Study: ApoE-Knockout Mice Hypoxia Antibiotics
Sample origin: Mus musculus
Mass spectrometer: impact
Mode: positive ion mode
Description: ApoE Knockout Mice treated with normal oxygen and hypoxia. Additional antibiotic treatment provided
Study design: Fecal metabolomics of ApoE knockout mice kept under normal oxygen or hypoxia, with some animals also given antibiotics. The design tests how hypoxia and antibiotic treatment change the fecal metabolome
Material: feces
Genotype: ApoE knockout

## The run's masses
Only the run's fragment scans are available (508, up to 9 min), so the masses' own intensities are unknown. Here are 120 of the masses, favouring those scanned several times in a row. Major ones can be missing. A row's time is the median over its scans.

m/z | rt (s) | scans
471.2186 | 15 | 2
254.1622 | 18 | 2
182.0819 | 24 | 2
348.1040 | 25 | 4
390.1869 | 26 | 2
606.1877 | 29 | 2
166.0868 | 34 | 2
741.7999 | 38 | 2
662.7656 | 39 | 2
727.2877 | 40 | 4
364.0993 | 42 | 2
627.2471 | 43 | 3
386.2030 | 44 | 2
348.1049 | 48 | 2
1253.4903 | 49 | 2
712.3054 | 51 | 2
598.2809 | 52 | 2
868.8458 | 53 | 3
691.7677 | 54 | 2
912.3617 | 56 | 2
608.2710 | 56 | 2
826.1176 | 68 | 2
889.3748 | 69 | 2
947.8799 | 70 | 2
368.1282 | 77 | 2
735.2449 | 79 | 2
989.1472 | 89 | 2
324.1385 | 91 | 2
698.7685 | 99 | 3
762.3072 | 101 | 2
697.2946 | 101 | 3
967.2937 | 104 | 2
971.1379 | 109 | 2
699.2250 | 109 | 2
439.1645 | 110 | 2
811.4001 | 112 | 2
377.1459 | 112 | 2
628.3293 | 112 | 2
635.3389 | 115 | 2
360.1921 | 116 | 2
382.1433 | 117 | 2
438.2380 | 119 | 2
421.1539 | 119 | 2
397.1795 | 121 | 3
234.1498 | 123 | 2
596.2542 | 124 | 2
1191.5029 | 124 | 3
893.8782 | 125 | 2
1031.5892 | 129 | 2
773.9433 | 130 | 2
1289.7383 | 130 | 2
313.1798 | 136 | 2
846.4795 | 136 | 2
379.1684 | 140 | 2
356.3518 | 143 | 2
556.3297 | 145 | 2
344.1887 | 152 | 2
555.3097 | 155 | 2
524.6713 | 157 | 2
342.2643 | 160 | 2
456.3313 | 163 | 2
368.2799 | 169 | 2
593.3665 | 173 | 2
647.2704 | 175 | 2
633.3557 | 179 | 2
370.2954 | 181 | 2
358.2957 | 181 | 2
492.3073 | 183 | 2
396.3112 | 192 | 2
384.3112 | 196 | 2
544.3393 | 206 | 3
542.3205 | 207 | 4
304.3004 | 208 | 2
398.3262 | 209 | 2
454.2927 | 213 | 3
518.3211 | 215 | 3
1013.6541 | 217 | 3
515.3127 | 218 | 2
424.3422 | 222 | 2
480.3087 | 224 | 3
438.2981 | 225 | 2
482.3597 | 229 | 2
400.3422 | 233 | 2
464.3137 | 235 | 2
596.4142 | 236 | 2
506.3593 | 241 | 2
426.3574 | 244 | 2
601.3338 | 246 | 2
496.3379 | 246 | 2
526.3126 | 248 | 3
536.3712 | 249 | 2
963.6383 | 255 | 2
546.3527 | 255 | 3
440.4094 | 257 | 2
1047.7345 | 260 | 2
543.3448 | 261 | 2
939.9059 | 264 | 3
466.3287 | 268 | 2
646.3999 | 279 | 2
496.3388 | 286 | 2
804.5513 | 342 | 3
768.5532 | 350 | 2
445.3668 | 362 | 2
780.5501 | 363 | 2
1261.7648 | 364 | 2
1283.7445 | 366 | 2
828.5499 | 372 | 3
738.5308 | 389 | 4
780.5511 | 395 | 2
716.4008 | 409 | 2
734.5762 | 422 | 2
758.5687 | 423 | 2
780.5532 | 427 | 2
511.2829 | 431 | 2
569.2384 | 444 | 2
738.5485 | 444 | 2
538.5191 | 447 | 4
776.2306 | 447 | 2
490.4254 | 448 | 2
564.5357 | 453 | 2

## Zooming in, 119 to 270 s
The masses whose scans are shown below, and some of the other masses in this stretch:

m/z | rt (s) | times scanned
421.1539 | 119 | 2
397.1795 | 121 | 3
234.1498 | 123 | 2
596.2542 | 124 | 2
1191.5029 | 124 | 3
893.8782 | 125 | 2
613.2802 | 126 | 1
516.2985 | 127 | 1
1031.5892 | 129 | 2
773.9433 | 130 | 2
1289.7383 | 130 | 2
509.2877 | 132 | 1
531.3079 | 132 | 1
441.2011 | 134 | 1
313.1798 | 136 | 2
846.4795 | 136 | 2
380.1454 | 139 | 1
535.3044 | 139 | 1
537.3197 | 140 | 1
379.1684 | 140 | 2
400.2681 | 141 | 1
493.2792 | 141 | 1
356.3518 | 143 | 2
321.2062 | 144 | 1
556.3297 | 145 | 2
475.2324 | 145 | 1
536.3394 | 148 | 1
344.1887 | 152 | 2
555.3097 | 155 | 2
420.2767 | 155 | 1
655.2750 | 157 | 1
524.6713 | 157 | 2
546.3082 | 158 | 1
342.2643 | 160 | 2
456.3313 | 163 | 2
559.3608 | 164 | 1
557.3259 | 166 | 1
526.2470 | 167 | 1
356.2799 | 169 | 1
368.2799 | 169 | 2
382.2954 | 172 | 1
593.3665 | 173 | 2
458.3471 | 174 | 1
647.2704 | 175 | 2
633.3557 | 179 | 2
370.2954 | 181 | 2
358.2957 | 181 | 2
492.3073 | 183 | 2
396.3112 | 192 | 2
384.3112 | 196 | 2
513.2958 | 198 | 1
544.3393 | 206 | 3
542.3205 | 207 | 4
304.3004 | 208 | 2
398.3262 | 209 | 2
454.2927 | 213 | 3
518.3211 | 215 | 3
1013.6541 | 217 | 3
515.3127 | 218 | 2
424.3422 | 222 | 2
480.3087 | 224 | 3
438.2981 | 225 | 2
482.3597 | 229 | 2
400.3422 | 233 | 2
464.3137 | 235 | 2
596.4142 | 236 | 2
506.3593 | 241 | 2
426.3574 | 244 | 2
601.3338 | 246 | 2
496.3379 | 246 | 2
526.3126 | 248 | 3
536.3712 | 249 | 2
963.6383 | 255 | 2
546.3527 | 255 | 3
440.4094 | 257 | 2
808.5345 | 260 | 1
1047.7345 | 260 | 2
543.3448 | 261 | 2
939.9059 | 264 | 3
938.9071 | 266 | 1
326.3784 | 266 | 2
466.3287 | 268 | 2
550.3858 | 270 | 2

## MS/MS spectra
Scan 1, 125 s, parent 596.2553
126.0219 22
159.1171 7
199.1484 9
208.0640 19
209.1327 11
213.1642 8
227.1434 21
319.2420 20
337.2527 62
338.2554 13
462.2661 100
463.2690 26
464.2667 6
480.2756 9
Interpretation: Tentatively 3-Sulfocholyltaurine, CC(CCC(=O)NCCS(=O)(=O)O)C1CCC2C3C(O)CC4CC(OS(=O)(=O)O)CCC4(C)C3CC(O)C12C or a related isomer (C26H45NO10S2, [M+H]+). Class: Steroids and steroid derivatives.
Candidates for C26H45NO10S2 [M+H]+, with the chance of each: 3-Sulfocholyltaurine, CC(CCC(=O)NCCS(=O)(=O)O)C1CCC2C3C(O)CC4CC(OS(=O)(=O)O)CCC4(C)C3CC(O)C12C, p=0.40; CC(CCC(=O)NCCS(=O)(=O)O)C1CCC2C3C(OS(=O)(=O)O)CC4CC(O)CCC4(C)C3CC(O)C12C, p=0.13; CC(CCC(=O)NCCS(=O)(=O)O)C1CCC2C3C(OS(=O)(=O)O)C(O)C4CC(O)CCC4(C)C3CCC12C, p=0.06; none of these, p=0.41
Peak formulas, by exact mass: m/z 337.2527 C24H33O+; m/z 319.2420 C24H31+; m/z 227.1434 C16H19O+; m/z 213.1642 C16H21+; m/z 209.1327 C16H17+; m/z 208.0640 C7H14NO4S+; m/z 199.1484 C15H19+; m/z 159.1171 C12H15+; m/z 126.0219 C2H8NO3S+

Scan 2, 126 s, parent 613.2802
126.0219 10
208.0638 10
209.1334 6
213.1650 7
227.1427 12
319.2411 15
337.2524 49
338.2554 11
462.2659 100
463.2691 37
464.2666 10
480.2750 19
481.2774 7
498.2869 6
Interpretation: Comes out with scan 1, and together they fit one molecule, C26H45NO10S2, as [M+H]+ there and [M+NH4]+ here. Tentatively 3-Sulfocholyltaurine, CC(CCC(=O)NCCS(=O)(=O)O)C1CCC2C3C(O)CC4CC(OS(=O)(=O)O)CCC4(C)C3CC(O)C12C or a related isomer (C26H45NO10S2, [M+NH4]+). Class: Steroids and steroid derivatives.
Candidates for C26H45NO10S2 [M+NH4]+, with the chance of each: 3-Sulfocholyltaurine, CC(CCC(=O)NCCS(=O)(=O)O)C1CCC2C3C(O)CC4CC(OS(=O)(=O)O)CCC4(C)C3CC(O)C12C, p=0.28; CC(CCC(=O)NCCS(=O)(=O)O)C1CCC2C3C(OS(=O)(=O)O)CC4CC(O)CCC4(C)C3CC(O)C12C, p=0.14; CC(CCC(=O)NCCS(=O)(=O)O)C1CCC2C3C(O)CC4CC(O)CCC4(C)C3CC(OS(=O)(=O)O)C12C (in silico), p=0.03; none of these, p=0.55
Peak formulas, by exact mass: m/z 227.1427 C16H19O+; m/z 213.1650 C16H21+; m/z 208.0638 C7H14NO4S+; m/z 126.0219 C2H8NO3S+

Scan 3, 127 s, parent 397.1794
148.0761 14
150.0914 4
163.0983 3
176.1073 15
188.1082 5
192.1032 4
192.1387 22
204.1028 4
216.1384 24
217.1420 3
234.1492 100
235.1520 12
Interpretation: Ion formula probably C19H29N2O5S+.
Peak formulas, by exact mass: m/z 234.1492 C14H20NO2+; m/z 216.1384 C14H18NO+; m/z 192.1387 C12H18NO+; m/z 188.1082 C12H14NO+; m/z 176.1073 C11H14NO+; m/z 148.0761 C9H10NO+

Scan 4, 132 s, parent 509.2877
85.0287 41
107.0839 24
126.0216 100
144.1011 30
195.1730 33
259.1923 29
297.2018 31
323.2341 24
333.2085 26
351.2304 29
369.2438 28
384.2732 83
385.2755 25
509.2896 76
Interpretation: C23H45N2O8S+; most likely C23H44N2O8S as [M+H]+. No structure assigned. Class: Fatty Acyls. A better scan would help confirm this.
Candidates for C23H44N2O8S [M+H]+, with the chance of each: C[N+](C)(C)CC(CC(=O)[O-])OC(=O)CCCCCCCCCCCCC(=O)NCCS(=O)(=O)O (in silico), p=0.20; none of these, p=0.80
Peak formulas, by exact mass: m/z 509.2896 C23H45N2O8S+ precursor; m/z 384.2732 C21H38NO5+; m/z 351.2304 C16H35N2O4S+; m/z 323.2341 C18H31N2O3+; m/z 259.1923 C14H27O4+; m/z 144.1011 C7H14NO2+; m/z 126.0216 C2H8NO3S+; m/z 85.0287 C4H5O2+

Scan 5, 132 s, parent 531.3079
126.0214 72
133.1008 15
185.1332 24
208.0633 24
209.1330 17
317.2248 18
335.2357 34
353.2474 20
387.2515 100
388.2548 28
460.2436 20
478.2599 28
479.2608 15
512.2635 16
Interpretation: C26H47N2O7S+; most likely C26H43NO7S as [M+NH4]+. No structure assigned. Class: Steroids and steroid derivatives.
Candidates for C26H43NO7S [M+NH4]+, with the chance of each: 7-oxo-taurodeoxycholate, CC(CCC(=O)NCCS(=O)(=O)O)C1CCC2C3C(=O)CC4CC(O)CCC4(C)C3CC(O)C12C, p=0.15; CC(CCC(=O)NCCS(=O)(=O)O)C1CCC2C3C(O)CC4CC(=O)CCC4(C)C3CC(O)C12C, p=0.04; CC(CCC(=O)NCCS(=O)(=O)O)C1CCC23C4C(CC(O)C12C)C1(C)CCC(O)CC1CC43O, p=0.04; none of these, p=0.77
Peak formulas, by exact mass: m/z 479.2608 C25H39N2O5S+; m/z 478.2599 C26H40NO5S+; m/z 208.0633 C7H14NO4S+; m/z 185.1332 C14H17+; m/z 133.1008 C10H13+; m/z 126.0214 C2H8NO3S+

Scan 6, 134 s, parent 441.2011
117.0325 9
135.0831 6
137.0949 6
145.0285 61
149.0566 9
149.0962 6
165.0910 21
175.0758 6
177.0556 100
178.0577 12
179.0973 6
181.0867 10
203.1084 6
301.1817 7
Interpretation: Tentatively Diferuloyl putrescine, COc1cc(C=CC(=O)NCCCCNC(=O)C=Cc2ccc(O)c(OC)c2)ccc1O (C24H28N2O6, [M+H]+). Class: Cinnamic acids and derivatives.
Candidates for C24H28N2O6 [M+H]+, with the chance of each: Diferuloyl putrescine, COc1cc(C=CC(=O)NCCCCNC(=O)C=Cc2ccc(O)c(OC)c2)ccc1O, p=0.54; COc1cc(C=CC(=O)N(CCCCN)C(=O)C=Cc2ccc(O)c(OC)c2)ccc1O, p=0.20; COc1cc(C=CC(=O)NCCC(O)CCNC(=O)C=Cc2ccc(O)cc2)ccc1O, p=0.03; none of these, p=0.23
Peak formulas, by exact mass: m/z 301.1817 C19H25O3+; m/z 181.0867 C10H13O3+; m/z 177.0556 C10H9O3+; m/z 175.0758 C11H11O2+; m/z 165.0910 C10H13O2+; m/z 149.0962 C10H13O+; m/z 149.0566 C4H9N2O4+; m/z 145.0285 C9H5O2+; m/z 117.0325 C8H5O+

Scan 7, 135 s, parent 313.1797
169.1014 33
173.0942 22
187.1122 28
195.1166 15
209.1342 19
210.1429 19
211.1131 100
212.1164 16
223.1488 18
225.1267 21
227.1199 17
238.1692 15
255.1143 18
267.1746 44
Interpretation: C20H25O3+; most likely C20H24O3 as [M+H]+. No structure assigned.
Candidates for C20H24O3 [M+H]+, with the chance of each: CCc1c(C)ccc2c1C(=O)CC1C3(C)CCCC21COC3=O, p=0.26; C=C(C)c1ccc2c(c1)C(=O)CC1C(C)(C(=O)O)CCCC21C (in silico), p=0.08; CCc1c(C)ccc2c1C(=O)CC1C3(C)CCCC21OCC3=O, p=0.04; none of these, p=0.62
Peak formulas, by exact mass: m/z 267.1746 C19H23O+; m/z 225.1267 C16H17O+; m/z 223.1488 C17H19+; m/z 211.1131 C15H15O+; m/z 195.1166 C15H15+; m/z 187.1122 C13H15O+; m/z 169.1014 C13H13+

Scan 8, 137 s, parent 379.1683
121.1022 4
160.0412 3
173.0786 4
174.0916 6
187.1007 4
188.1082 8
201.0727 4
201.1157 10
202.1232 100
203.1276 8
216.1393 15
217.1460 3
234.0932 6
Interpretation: C19H27N2O4S+; most likely C19H26N2O4S as [M+H]+. No structure assigned. A better scan would help confirm this.
Peak formulas, by exact mass: m/z 234.0932 C16H12NO+; m/z 216.1393 C14H18NO+; m/z 202.1232 C13H16NO+; m/z 201.1157 C13H15NO+•; m/z 188.1082 C12H14NO+; m/z 174.0916 C11H12NO+

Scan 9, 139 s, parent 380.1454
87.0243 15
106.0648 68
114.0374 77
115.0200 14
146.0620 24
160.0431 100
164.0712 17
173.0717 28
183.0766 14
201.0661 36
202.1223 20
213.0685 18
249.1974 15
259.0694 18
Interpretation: Low-mass fragments fit 106.0648 C7H8N+.

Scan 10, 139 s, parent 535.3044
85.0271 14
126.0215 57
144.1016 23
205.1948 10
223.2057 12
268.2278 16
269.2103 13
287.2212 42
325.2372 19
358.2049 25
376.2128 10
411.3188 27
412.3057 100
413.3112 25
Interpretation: C25H47N2O8S+; most likely C25H46N2O8S as [M+H]+. No structure assigned. A better scan would help confirm this.
Candidates for C25H46N2O8S [M+H]+, with the chance of each: C[N+](C)(C)CC(CC(=O)[O-])OC(=O)CCCCCCCC=CCCCCCC(=O)NCCS(=O)(=O)O (in silico), p=0.16; none of these, p=0.84
Peak formulas, by exact mass: m/z 412.3057 C23H42NO5+; m/z 358.2049 C18H32NO4S+; m/z 325.2372 C19H33O4+; m/z 287.2212 C16H31O4+; m/z 269.2103 C16H29O3+; m/z 268.2278 C16H30NO2+; m/z 223.2057 C15H27O+; m/z 205.1948 C15H25+; m/z 144.1016 C7H14NO2+; m/z 126.0215 C2H8NO3S+

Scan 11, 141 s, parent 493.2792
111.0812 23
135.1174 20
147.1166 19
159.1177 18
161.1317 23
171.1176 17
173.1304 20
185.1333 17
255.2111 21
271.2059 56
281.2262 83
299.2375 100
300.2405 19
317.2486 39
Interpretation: Ion formula probably C27H41O8+. Class: Steroids and steroid derivatives.
Candidates, with the chance of each: CC(=O)C1CCC2C3CC=C4CC(OC5OC(C(=O)O)C(O)C(O)C5O)CCC4(C)C3CCC12C as [M+H]+ (in silico), p=0.09; 17alpha-hydroxypregnanolone glucuronide, CC(=O)C1(O)CCC2C3CCC4CC(OC5OC(C(=O)O)C(O)C(O)C5O)CCC4(C)C3CCC21C as [M+H-H2O]+, p=0.03; none of these, p=0.88
Peak formulas, by exact mass: m/z 317.2486 C21H33O2+; m/z 299.2375 C21H31O+; m/z 281.2262 C21H29+; m/z 271.2059 C19H27O+; m/z 255.2111 C19H27+; m/z 185.1333 C14H17+; m/z 171.1176 C13H15+; m/z 161.1317 C12H17+; m/z 159.1177 C12H15+; m/z 147.1166 C11H15+; m/z 135.1174 C10H15+; m/z 111.0812 C7H11O+

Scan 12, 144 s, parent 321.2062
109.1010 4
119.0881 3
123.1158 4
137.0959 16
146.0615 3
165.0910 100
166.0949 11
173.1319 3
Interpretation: Tentatively 5'-Carboxy-alpha-chromanol, Cc1c(C)c2c(c(C)c1O)CCC(C)(CCCC(C)C(=O)O)O2 (C19H28O4, [M+H]+). A better scan would help confirm this.
Candidates for C19H28O4 [M+H]+, with the chance of each: 5'-Carboxy-alpha-chromanol, Cc1c(C)c2c(c(C)c1O)CCC(C)(CCCC(C)C(=O)O)O2, p=0.62; Cc1c(C)c2c(c(C)c1O)CCC(C)(CCC(=O)OC(C)C)O2, p=0.06; none of these, p=0.32
Peak formulas, by exact mass: m/z 165.0910 C10H13O2+; m/z 137.0959 C9H13O+

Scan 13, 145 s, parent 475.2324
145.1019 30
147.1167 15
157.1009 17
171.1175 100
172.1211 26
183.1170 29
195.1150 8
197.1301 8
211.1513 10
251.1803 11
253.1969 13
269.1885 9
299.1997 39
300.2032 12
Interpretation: C26H35O8+; most likely C26H34O8 as [M+H]+. No structure assigned.
Peak formulas, by exact mass: m/z 299.1997 C20H27O2+; m/z 269.1885 C19H25O+; m/z 253.1969 C19H25+; m/z 251.1803 C19H23+; m/z 183.1170 C14H15+; m/z 171.1175 C13H15+; m/z 157.1009 C12H13+; m/z 147.1167 C11H15+; m/z 145.1019 C11H13+

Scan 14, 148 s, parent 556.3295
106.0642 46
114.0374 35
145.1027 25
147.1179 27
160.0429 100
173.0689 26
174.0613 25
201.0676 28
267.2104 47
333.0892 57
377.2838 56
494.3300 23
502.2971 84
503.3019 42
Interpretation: Ion formula probably C29H50NO7S+. Class: Steroids and steroid derivatives.
Peak formulas, by exact mass: m/z 502.2971 C29H44NO4S+; m/z 494.3300 C28H48NO4S+; m/z 377.2838 C27H37O+; m/z 333.0892 C13H19NO7S+•; m/z 267.2104 C20H27+; m/z 160.0429 C6H10NO2S+; m/z 147.1179 C11H15+; m/z 114.0374 C5H8NS+; m/z 106.0642 C7H8N+

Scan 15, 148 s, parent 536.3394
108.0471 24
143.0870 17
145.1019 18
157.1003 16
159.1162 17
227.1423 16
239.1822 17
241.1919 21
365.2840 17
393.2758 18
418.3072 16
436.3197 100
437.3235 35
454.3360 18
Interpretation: Low-mass fragments fit 145.1019 C11H13+.

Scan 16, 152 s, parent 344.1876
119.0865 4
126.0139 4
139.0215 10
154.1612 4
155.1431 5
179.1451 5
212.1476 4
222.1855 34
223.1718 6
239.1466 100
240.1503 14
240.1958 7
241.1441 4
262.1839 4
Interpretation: Ion formula probably C17H30NO4S+.
Peak formulas, by exact mass: m/z 240.1958 C14H26NO2+; m/z 239.1466 C14H23OS+; m/z 222.1855 C14H24NO+; m/z 212.1476 C12H22NS+; m/z 155.1431 C10H19O+; m/z 139.0215 C7H7OS+

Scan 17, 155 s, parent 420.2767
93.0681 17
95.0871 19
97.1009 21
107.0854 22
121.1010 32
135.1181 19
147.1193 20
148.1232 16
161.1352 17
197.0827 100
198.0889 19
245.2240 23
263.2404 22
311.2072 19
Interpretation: Low-mass fragments fit 135.1181 C10H15+, 121.1010 C9H13+, 107.0854 C8H11+, 97.1009 C7H13+.

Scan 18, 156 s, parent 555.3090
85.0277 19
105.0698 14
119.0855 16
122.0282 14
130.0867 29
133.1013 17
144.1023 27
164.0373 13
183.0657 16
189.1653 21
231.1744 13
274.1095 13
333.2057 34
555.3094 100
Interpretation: Ranked ion formulas (unconfirmed): C28H47N2O7S+, score 0.10. Low-mass fragments fit 133.1013 C10H13+, 119.0855 C9H11+, 105.0698 C8H9+.

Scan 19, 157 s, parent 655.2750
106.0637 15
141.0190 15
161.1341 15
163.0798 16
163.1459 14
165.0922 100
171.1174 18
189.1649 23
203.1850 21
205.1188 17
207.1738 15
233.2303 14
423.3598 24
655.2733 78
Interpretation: Ion formula probably C36H39N4O8+.
Peak formulas, by exact mass: m/z 655.2733 C36H39N4O8+ precursor; m/z 207.1738 C14H23O+; m/z 205.1188 C8H17N2O4+; m/z 189.1649 C14H21+; m/z 171.1174 C13H15+; m/z 165.0922 C10H13O2+; m/z 141.0190 C6H5O4+

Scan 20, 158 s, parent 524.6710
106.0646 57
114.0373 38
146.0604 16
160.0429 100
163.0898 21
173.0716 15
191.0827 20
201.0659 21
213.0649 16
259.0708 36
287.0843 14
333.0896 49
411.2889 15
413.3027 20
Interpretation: Low-mass fragments fit 106.0646 C7H8N+.

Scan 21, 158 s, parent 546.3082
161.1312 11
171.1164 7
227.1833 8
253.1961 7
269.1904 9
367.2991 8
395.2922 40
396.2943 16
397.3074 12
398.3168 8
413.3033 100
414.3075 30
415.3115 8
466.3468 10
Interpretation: Composition C27H48NO8S+; not identified further. Another ion of the same compound would help confirm this. Some main peaks are unassigned, so the spectrum may be mixed.

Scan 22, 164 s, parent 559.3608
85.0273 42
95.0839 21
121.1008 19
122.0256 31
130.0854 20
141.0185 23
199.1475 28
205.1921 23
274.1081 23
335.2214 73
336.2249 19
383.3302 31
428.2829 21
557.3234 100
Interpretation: Ion formula probably C33H51O7+.

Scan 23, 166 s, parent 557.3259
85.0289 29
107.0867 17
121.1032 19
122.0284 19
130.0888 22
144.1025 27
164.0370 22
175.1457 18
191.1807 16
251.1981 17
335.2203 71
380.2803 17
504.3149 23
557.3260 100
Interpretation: Low-mass fragments fit 144.1025 C7H14NO2+, 107.0867 C8H11+, 85.0289 C4H5O2+.

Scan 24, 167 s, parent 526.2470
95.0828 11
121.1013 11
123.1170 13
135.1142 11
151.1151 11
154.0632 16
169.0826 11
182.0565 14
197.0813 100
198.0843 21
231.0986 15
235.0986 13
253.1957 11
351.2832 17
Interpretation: Low-mass fragments fit 123.1170 C9H15+, 121.1013 C9H13+.

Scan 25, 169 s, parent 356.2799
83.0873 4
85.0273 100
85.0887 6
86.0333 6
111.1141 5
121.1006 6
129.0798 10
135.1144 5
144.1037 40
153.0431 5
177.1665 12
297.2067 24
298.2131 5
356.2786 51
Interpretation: Composition C20H38NO4+; not identified further. A better scan would help confirm this.

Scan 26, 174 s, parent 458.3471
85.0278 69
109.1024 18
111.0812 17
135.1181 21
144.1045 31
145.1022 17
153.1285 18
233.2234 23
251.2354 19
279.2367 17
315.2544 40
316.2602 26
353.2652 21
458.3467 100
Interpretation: C25H48NO6+; most likely C25H47NO6 as [M+H]+. No structure assigned. A better scan would help confirm this.
Peak formulas, by exact mass: m/z 458.3467 C25H48NO6+ precursor; m/z 315.2544 C18H35O4+; m/z 153.1285 C10H17O+; m/z 145.1022 C11H13+; m/z 135.1181 C10H15+; m/z 111.0812 C7H11O+; m/z 109.1024 C8H13+; m/z 85.0278 C4H5O2+

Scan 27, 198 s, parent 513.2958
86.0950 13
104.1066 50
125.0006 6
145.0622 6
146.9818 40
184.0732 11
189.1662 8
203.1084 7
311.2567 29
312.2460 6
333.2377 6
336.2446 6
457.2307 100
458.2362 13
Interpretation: Low-mass fragments fit 104.1066 C5H14NO+. Possible markers: 104.1066 (choline).

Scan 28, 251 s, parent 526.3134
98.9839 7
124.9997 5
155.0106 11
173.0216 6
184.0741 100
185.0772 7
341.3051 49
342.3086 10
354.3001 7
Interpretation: Tentatively the lipid LPS 18:0 (C24H48NO9P, [M+H]+).
Peak formulas, by exact mass: m/z 354.3001 C21H40NO3+; m/z 341.3051 C21H41O3+; m/z 184.0741 C5H15NO4P+; m/z 173.0216 C3H10O6P+; m/z 155.0106 C3H8O5P+; m/z 124.9997 C2H6O4P+; m/z 98.9839 H4O4P+

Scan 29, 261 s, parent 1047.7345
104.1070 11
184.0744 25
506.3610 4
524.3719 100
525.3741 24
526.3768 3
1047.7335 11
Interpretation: Composition C52H109N2O14P2+; not identified further. Some main peaks are unassigned, so the spectrum may be mixed.

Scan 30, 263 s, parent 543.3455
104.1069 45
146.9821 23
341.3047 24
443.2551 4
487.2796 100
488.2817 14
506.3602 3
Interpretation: Ion formula probably C27H53NaO7P+. Another ion of the same compound would help confirm this.
Peak formulas, by exact mass: m/z 487.2796 C23H45NaO7P+; m/z 341.3047 C21H41O3+; m/z 146.9821 C2H5NaO4P+

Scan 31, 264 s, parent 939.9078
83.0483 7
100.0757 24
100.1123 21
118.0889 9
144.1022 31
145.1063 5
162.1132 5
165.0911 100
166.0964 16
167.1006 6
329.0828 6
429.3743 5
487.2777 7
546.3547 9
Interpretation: Low-mass fragments fit 162.1132 C7H16NO3+, 100.1123 C6H14N+.

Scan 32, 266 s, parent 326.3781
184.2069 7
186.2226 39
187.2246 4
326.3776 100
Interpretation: Tentatively Didecyl-dimethylammonium, CCCCCCCCCC[N+](C)(C)CCCCCCCCCC or a related isomer (C22H48N, [M]+). Class: Organonitrogen compounds. A better scan would help confirm this.
Candidates for C22H48N [M]+, with the chance of each: Didecyl-dimethylammonium, CCCCCCCCCC[N+](C)(C)CCCCCCCCCC, p=0.27; none of these, p=0.73
Peak formulas, by exact mass: m/z 326.3776 C22H48N+ precursor; m/z 186.2226 C12H28N+; m/z 184.2069 C12H26N+

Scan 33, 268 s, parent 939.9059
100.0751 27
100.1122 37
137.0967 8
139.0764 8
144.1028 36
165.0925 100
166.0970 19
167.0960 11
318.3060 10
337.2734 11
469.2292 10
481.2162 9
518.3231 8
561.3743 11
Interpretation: Low-mass fragments fit 144.1028 C7H14NO2+, 139.0764 C8H11O2+, 137.0967 C9H13O+, 100.1122 C6H14N+.

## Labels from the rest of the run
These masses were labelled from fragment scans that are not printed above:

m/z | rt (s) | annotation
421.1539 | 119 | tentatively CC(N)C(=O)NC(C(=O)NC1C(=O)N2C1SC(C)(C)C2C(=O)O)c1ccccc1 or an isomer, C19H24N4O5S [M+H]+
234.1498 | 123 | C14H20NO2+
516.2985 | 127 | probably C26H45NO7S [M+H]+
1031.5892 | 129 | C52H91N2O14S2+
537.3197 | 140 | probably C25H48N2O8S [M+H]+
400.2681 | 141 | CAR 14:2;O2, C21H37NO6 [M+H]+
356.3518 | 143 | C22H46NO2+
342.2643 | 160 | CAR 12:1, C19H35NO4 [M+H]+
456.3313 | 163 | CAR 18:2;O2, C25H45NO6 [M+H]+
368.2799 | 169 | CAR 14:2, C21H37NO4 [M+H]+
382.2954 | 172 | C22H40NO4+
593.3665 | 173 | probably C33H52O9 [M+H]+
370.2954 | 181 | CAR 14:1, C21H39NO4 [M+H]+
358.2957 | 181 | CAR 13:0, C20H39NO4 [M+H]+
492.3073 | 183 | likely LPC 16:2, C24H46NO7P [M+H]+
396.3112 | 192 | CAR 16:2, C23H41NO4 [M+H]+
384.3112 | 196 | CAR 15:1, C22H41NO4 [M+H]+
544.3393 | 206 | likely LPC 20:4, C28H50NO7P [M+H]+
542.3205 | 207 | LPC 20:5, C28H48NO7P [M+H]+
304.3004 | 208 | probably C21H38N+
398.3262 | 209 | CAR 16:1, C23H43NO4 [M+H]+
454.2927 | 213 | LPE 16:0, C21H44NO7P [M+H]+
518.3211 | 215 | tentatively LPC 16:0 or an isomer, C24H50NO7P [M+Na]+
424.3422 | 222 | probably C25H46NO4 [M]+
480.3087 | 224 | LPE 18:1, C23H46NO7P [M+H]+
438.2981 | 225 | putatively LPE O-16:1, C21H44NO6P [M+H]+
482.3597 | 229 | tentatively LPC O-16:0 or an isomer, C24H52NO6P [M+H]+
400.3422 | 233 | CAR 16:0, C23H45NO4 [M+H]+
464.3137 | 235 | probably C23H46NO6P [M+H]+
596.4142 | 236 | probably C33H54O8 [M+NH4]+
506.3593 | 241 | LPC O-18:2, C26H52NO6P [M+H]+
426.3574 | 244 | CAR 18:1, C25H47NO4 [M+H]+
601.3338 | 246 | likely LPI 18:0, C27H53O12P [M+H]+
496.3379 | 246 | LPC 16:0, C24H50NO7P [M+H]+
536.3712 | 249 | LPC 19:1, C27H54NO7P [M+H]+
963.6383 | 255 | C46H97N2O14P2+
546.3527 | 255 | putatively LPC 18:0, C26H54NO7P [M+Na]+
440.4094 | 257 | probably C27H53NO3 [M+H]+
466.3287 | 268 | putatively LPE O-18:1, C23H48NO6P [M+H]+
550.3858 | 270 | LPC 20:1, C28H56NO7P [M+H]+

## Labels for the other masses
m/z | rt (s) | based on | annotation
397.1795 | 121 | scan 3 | tentatively C19H29N2O5S+
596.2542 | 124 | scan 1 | tentatively 3-Sulfocholyltaurine or an isomer, C26H45NO10S2 [M+H]+
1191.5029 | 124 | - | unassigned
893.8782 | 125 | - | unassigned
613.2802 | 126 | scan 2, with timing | probably [M+NH4]+ of the molecule that gives 596.2542 (tentatively 3-Sulfocholyltaurine or an isomer)
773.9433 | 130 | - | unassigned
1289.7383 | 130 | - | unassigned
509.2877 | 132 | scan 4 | probably C23H44N2O8S [M+H]+
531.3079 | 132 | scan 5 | probably C26H43NO7S [M+NH4]+
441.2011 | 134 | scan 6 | tentatively Diferuloyl putrescine, C24H28N2O6 [M+H]+
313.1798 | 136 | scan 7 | probably C20H24O3 [M+H]+
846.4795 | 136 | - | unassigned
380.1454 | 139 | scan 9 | unassigned
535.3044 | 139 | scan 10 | probably C25H46N2O8S [M+H]+
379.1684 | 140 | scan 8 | probably C19H26N2O4S [M+H]+
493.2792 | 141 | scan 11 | tentatively C27H41O8+
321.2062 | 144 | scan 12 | tentatively 5'-Carboxy-alpha-chromanol, C19H28O4 [M+H]+
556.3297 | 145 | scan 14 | tentatively C29H50NO7S+
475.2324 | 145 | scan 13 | probably C26H34O8 [M+H]+
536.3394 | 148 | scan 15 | unassigned
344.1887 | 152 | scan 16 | tentatively C17H30NO4S+
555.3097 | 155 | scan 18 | unassigned
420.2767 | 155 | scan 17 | unassigned
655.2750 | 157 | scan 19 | tentatively C36H39N4O8+
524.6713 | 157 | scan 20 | unassigned
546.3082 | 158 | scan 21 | probably C27H48NO8S+ (the spectrum may be mixed)
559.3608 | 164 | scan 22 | tentatively C33H51O7+
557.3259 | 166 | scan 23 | unassigned
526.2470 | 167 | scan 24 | unassigned
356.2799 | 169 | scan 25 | probably C20H38NO4+
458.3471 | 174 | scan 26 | probably C25H47NO6 [M+H]+
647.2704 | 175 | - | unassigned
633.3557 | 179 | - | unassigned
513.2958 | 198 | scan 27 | unassigned
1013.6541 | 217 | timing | probably [2M+Na]+ of the molecule that gives 518.3211 (tentatively LPC 16:0 or an isomer)
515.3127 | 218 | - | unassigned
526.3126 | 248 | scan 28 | tentatively LPS 18:0, C24H48NO9P [M+H]+
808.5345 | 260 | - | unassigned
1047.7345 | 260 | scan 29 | probably C52H109N2O14P2+ (the spectrum may be mixed)
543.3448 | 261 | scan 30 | tentatively C27H53NaO7P+
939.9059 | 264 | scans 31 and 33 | unassigned
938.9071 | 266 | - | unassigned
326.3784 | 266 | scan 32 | tentatively Didecyl-dimethylammonium or an isomer, C22H48N [M]+, usually a lab contaminant

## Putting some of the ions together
- At 124 s, 2 masses probably come from one molecule, tentatively 3-Sulfocholyltaurine or an isomer (C26H45NO10S2): 596.2542 [M+H]+ and 613.2802 [M+NH4]+.
- At 215 s, 2 masses probably come from one molecule, tentatively LPC 16:0 or an isomer (C24H50NO7P): 518.3211 [M+Na]+ and 1013.6541 [2M+Na]+.